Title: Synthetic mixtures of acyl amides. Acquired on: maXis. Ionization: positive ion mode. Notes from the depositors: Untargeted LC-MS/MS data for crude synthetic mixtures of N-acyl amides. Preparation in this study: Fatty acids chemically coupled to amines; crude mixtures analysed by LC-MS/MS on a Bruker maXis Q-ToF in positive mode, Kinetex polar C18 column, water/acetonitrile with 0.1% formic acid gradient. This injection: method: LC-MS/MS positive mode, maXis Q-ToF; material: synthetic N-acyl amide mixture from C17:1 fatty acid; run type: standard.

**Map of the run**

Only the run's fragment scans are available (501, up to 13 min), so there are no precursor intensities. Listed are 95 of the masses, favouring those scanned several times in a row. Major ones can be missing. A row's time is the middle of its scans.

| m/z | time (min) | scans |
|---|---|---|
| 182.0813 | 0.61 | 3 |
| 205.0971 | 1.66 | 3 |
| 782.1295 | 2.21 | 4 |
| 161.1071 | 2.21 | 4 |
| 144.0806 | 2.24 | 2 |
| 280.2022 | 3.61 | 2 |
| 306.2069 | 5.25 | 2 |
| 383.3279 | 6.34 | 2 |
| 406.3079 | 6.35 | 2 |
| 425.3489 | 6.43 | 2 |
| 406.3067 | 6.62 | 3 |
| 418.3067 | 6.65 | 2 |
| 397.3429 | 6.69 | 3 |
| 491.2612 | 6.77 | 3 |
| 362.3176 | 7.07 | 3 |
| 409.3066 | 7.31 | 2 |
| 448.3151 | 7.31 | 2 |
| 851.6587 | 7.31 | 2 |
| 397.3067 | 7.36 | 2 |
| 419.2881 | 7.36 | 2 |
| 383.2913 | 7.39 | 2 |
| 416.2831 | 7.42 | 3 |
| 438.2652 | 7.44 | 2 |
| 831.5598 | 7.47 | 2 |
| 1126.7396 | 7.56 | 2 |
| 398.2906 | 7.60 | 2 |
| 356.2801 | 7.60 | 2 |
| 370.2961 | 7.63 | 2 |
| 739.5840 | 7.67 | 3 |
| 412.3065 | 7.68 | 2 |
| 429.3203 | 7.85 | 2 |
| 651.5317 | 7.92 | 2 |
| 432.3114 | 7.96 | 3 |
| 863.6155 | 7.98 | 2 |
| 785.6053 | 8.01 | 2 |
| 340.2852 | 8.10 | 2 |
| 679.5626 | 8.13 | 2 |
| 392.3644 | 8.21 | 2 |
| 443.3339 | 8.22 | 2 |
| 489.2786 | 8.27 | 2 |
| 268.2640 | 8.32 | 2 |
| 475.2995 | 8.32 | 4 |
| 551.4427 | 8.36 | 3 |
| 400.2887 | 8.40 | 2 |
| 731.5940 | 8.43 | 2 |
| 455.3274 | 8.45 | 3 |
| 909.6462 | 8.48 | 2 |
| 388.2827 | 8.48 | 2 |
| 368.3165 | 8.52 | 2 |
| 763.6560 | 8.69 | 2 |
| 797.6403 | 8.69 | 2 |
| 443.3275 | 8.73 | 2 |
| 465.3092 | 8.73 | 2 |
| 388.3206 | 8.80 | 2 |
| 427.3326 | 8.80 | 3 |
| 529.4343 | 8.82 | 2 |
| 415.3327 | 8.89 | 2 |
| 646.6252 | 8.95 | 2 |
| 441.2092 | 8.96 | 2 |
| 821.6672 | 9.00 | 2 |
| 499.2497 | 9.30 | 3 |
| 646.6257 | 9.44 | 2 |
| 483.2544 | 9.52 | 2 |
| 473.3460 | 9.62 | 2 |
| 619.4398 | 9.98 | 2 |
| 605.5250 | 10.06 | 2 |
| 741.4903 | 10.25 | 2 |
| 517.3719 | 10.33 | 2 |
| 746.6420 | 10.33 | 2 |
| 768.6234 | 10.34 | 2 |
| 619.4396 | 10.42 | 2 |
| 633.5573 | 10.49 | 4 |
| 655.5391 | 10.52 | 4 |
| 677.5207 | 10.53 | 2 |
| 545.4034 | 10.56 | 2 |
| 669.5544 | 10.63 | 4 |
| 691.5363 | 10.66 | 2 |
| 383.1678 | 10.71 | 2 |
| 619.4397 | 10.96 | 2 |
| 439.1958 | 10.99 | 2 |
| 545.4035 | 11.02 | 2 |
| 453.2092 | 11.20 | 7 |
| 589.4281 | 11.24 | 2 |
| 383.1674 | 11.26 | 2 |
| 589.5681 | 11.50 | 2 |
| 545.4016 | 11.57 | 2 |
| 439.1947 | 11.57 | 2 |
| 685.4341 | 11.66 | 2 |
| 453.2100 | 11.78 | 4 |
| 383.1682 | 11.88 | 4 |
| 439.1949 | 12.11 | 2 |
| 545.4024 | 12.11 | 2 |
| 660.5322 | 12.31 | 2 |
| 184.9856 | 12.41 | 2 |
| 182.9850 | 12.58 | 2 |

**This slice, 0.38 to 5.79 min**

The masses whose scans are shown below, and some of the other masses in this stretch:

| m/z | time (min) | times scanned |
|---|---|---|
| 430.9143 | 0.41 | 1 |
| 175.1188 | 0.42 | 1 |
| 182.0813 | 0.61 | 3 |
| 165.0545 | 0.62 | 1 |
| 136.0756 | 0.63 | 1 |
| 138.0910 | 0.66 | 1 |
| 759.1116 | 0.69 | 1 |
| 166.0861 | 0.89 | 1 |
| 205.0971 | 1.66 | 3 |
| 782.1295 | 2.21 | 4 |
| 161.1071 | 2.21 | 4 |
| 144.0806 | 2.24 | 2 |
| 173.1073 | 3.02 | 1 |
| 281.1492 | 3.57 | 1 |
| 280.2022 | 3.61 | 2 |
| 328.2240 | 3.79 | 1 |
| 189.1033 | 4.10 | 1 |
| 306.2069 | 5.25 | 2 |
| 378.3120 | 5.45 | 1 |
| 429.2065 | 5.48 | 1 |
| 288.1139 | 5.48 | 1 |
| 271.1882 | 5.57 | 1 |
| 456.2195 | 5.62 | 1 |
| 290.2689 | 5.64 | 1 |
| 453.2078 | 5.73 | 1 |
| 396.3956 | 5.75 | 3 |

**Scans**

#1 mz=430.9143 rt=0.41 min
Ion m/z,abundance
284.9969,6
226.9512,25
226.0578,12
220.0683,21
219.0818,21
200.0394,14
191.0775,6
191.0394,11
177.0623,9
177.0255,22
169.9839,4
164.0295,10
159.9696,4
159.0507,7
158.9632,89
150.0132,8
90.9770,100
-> Reads as salt cluster ion. (p = 0.84)

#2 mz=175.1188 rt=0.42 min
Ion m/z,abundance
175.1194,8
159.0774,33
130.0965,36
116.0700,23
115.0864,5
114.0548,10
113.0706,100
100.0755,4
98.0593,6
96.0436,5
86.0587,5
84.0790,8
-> [M+H]+ of C6H14N4O2, probably Arginine, NC(N)=NCCCC(N)C(=O)O. (p = 0.74).
Structure candidates for C6H14N4O2 [M+H]+, most likely first:
Arginine, NC(N)=NCCCC(N)C(=O)O 0.74
2-amino-5-(carbamoylamino)pentanamide, NC(=O)NCCCC(N)C(N)=O 0.05
something else 0.21
Peak formulas, by exact mass:
175.1194 precursor
130.0965 C5H12N3O+ loss of CH3NO
116.0700 C5H10NO2+ loss of CH5N3
115.0864 C5H11N2O+ loss of CH4N2O
114.0548 C5H8NO2+ loss of CH7N3
113.0706 C5H9N2O+ loss of CH6N2O
100.0755 C5H10NO+ loss of CH5N3O
98.0593 C5H8NO+ loss of CH7N3O
96.0436 C5H6NO+

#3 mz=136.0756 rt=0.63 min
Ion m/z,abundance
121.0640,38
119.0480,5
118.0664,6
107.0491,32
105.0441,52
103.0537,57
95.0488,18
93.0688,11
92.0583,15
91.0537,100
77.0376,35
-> The ion is C8H10NO+. Possibly formed in the source. (p = 1.00).
Peak formulas, by exact mass:
119.0480 C8H7O+ loss of NH3
107.0491 C7H7O+ loss of CH3N
95.0488 C6H7O+ loss of C2H3N
93.0688 C7H9+ loss of HNCO
91.0537 C7H7+ loss of CH3NO
77.0376 C6H5+ loss of C2H5NO

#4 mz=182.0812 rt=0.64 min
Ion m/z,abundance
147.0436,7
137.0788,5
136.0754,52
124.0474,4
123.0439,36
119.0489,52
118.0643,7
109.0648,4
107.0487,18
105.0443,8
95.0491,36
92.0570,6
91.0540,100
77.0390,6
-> Neutral formula C9H11NO3 ([M+H]+); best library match Tyrosine, SMILES C(=O)(O)C(N)Cc1ccc(O)cc1.
Peak formulas, by exact mass:
147.0436 C9H7O2+ loss of H2O + NH3
136.0754 C8H10NO+ tyrosine immonium
123.0439 C7H7O2+ loss of C2H5NO
119.0489 C8H7O+ loss of CH5NO2
118.0643 C8H8N+ loss of CH2O2 + H2O
109.0648 C7H9O+ loss of C2H3NO2
107.0487 C7H7O+ hydroxybenzyl
95.0491 C6H7O+ loss of C3H5NO2
91.0540 C7H7+ benzyl/tropylium
77.0390 C6H5+ phenyl

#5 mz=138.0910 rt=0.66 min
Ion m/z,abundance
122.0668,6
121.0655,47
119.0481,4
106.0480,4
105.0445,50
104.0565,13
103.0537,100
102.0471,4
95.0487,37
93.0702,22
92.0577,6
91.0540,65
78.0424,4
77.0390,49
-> The ion is C8H12NO+. (p = 1.00).
Peak formulas, by exact mass:
121.0655 C8H9O+ loss of NH3
103.0537 C8H7+ loss of H2O + NH3
95.0487 C6H7O+ loss of C2H5N
93.0702 C7H9+ loss of CH3NO
91.0540 C7H7+ loss of CH5NO
77.0390 C6H5+ loss of C2H7NO

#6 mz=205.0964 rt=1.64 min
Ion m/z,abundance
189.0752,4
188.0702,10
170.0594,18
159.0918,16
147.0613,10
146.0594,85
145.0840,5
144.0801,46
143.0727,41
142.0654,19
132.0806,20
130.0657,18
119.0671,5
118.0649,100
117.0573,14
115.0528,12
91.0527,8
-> Neutral formula C11H12N2O2 ([M+H]+); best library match Tryptophan, SMILES NC(Cc1c[nH]c2ccccc12)C(=O)O.
Peak formulas, by exact mass:
188.0702 C11H10NO2+ loss of NH3
170.0594 C11H8NO+ loss of H2O + NH3
159.0918 C10H11N2+ tryptophan immonium
146.0594 C9H8NO+ loss of C2H5NO
144.0801 C10H10N+ loss of CH3NO2
143.0727 C10H9N+•
142.0654 C10H8N+ loss of CH5NO2
132.0806 C9H10N+ loss of C2H3NO2
130.0657 C9H8N+ indolylmethyl (quinolinium)
118.0649 C8H8N+ loss of C3H5NO2
117.0573 C8H7N+•

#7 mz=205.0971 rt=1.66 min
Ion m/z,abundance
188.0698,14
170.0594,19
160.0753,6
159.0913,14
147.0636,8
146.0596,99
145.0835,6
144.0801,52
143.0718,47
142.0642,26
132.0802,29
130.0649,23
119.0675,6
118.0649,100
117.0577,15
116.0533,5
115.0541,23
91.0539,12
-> Putatively Tryptophan (C11H12N2O2, [M+H]+): NC(Cc1c[nH]c2ccccc12)C(=O)O No standard was run, so an isomer is possible.
Peak formulas, by exact mass:
188.0698 C11H10NO2+ loss of NH3
170.0594 C11H8NO+ loss of H2O + NH3
159.0913 C10H11N2+ tryptophan immonium
146.0596 C9H8NO+ loss of C2H5NO
144.0801 C10H10N+ loss of CH3NO2
143.0718 C10H9N+•
142.0642 C10H8N+ loss of CH5NO2
132.0802 C9H10N+ loss of C2H3NO2
130.0649 C9H8N+ indolylmethyl (quinolinium)
118.0649 C8H8N+ loss of C3H5NO2
117.0577 C8H7N+•
115.0541 C9H7+ loss of C2H6N2O2
91.0539 C7H7+

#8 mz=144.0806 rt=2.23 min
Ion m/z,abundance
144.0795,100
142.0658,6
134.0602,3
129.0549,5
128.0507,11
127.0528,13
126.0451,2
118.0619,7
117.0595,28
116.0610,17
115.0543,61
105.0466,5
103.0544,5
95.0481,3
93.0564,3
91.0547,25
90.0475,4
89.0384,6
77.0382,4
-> The ion is C10H10N+. (p = 1.00).
Peak formulas, by exact mass:
144.0795 precursor
116.0610 C9H8+•
115.0543 C9H7+ loss of CH3N
103.0544 C8H7+ loss of C2H3N
91.0547 C7H7+ loss of C3H3N
89.0384 C7H5+ loss of C3H5N
77.0382 C6H5+ loss of C4H5N

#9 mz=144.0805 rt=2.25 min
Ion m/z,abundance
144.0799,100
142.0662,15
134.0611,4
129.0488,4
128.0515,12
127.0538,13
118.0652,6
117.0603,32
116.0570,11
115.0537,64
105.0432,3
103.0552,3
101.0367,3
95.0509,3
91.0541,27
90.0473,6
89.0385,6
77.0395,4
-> The ion is C10H10N+. This scan alone may not settle the call. (p = 0.96).
Peak formulas, by exact mass:
144.0799 precursor
127.0538 C10H7+ loss of NH3
115.0537 C9H7+ loss of CH3N
91.0541 C7H7+ loss of C3H3N
89.0385 C7H5+ loss of C3H5N

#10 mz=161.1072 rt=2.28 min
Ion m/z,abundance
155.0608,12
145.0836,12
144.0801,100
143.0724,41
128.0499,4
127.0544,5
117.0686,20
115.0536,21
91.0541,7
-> [M+H]+ of C10H12N2, probably Tryptamine, NCCc1c[nH]c2ccccc12. (p = 0.83).
Structure candidates for C10H12N2 [M+H]+, most likely first:
Tryptamine, NCCc1c[nH]c2ccccc12 0.83
something else 0.17
Peak formulas, by exact mass:
144.0801 C10H10N+ loss of NH3
143.0724 C10H9N+•
115.0536 C9H7+ loss of CH6N2
91.0541 C7H7+ loss of C3H6N2

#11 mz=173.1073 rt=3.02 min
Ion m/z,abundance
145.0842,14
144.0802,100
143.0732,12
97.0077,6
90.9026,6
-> Best ion formula, uncertain: C11H13N2+. This spectrum alone may not be enough to confirm it. (p = 0.82).
Peak formulas, by exact mass:
144.0802 C10H10N+ loss of CH3N
143.0732 C10H9N+•

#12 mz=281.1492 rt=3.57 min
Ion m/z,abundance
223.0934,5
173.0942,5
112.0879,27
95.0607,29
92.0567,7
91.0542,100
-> Best ion formula, uncertain: C14H21N2O4+. This scan alone may not settle the call. (p = 0.74).
Peak formulas, by exact mass:
95.0607 C5H7N2+
91.0542 C7H7+

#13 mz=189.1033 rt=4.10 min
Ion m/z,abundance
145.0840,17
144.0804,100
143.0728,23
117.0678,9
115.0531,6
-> [M+H]+ of C11H12N2O; best candidate, uncertain: N-[2-(1H-indol-3-yl)ethyl]formamide, O=CNCCc1c[nH]c2ccccc12. (p = 0.55).
Structure candidates for C11H12N2O [M+H]+, most likely first:
N-[2-(1H-indol-3-yl)ethyl]formamide, O=CNCCc1c[nH]c2ccccc12 0.55
N-[1-(1H-indol-3-yl)ethyl]formamide, CC(NC=O)c1c[nH]c2ccccc12 0.06
something else 0.39
Peak formulas, by exact mass:
144.0804 C10H10N+ loss of CH3NO
143.0728 C10H9N+•
115.0531 C9H7+ loss of C2H6N2O

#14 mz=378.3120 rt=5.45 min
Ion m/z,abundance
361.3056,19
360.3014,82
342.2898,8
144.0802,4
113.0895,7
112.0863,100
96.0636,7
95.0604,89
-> Best ion formula, uncertain: C22H40N3O2+. (p = 0.75). Class: Fatty Acyls.
Peak formulas, by exact mass:
360.3014 C22H38N3O+ loss of H2O
342.2898 C22H36N3+ loss of 2 H2O
144.0802 C10H10N+
112.0863 C5H10N3+
95.0604 C5H7N2+

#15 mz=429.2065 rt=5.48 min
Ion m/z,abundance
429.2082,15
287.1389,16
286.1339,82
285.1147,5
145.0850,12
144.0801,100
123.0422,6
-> Low-mass fragments fit 144.0801 C10H10N+. Candidate ion formulas, none certain: C23H30ClN4O2+, score 0.10. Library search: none.

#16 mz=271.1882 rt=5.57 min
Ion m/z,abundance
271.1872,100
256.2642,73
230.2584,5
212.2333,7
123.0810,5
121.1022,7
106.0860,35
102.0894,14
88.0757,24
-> Low-mass fragments fit 106.0860 C4H12NO2+. No confident formula. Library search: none.

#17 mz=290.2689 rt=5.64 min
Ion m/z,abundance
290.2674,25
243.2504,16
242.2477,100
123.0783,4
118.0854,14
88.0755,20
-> Likely formula C16H35NO3 ([M+H]+, ion C16H36NO3+). (p = 0.81).
Structure candidates for C16H35NO3 [M+H]+, most likely first:
N,N-bis(2-hydroxyethyl)dodecan-1-amine oxide, CCCCCCCCCCCC[N+]([O-])(CCO)CCO 0.46
something else 0.54
Peak formulas, by exact mass:
290.2674 precursor
242.2477 C15H32NO+ loss of CH4O2
118.0854 C5H12NO2+
88.0755 C4H10NO+

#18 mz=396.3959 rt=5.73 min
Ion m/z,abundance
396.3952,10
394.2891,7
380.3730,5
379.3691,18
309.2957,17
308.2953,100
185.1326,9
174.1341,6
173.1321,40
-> Likely formula C24H49N3O ([M+H]+, ion C24H50N3O+). (p = 0.98).
Peak formulas, by exact mass:
396.3952 precursor
379.3691 C24H47N2O+ loss of NH3
308.2953 C20H38NO+ loss of C4H12N2
185.1326 C14H17+
173.1321 C13H17+

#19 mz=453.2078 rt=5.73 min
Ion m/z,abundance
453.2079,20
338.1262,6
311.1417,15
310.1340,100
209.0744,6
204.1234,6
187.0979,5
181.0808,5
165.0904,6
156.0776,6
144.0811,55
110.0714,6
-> Best ion formula, uncertain: C31H25N4+. (p = 0.71).
Peak formulas, by exact mass:
453.2079 precursor
311.1417 C21H17N3+•
310.1340 C21H16N3+
187.0979 C10H11N4+
144.0811 C10H10N+
110.0714 C5H8N3+

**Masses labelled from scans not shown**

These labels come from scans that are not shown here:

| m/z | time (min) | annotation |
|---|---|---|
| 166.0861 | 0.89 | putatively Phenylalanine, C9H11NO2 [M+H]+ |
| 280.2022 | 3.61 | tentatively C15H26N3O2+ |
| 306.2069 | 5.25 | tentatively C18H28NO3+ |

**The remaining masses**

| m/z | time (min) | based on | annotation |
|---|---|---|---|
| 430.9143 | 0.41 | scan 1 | probably a salt cluster ion |
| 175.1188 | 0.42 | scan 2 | likely Arginine, C6H14N4O2 [M+H]+ |
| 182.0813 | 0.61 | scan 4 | putatively Tyrosine, C9H11NO3 [M+H]+ |
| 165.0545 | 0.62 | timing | probably [M+H-NH3]+ of the molecule that gives 182.0813 (putatively Tyrosine) |
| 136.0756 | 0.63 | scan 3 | C8H10NO+ |
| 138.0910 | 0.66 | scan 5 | C8H12NO+ |
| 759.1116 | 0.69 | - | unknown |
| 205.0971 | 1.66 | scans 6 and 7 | putatively Tryptophan, C11H12N2O2 [M+H]+ |
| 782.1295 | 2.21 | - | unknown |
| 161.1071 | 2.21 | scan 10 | likely Tryptamine, C10H12N2 [M+H]+ |
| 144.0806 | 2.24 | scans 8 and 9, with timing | probably [M+H-NH3]+ of the molecule that gives 161.1071 (likely Tryptamine) |
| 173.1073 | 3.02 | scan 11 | tentatively C11H13N2+ |
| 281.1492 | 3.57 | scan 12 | tentatively C14H21N2O4+ |
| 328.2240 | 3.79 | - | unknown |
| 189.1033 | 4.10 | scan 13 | tentatively N-[2-(1H-indol-3-yl)ethyl]formamide, C11H12N2O [M+H]+ |
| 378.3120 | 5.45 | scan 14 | tentatively C22H40N3O2+ |
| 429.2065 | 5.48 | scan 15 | unknown |
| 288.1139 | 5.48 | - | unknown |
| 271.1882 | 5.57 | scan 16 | unknown |
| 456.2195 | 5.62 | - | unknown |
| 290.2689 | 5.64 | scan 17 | probably C16H35NO3 [M+H]+ |
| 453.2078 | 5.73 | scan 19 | tentatively C31H25N4+ |
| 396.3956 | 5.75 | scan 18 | probably C24H49N3O [M+H]+ |

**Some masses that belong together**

- At 0.61 min, 2 masses probably come from one molecule, putatively Tyrosine (C9H11NO3): 182.0813 [M+H]+ and 165.0545 [M+H-NH3]+.
- At 2.21 min, 2 masses probably come from one molecule, likely Tryptamine (C10H12N2): 161.1071 [M+H]+ and 144.0806 [M+H-NH3]+.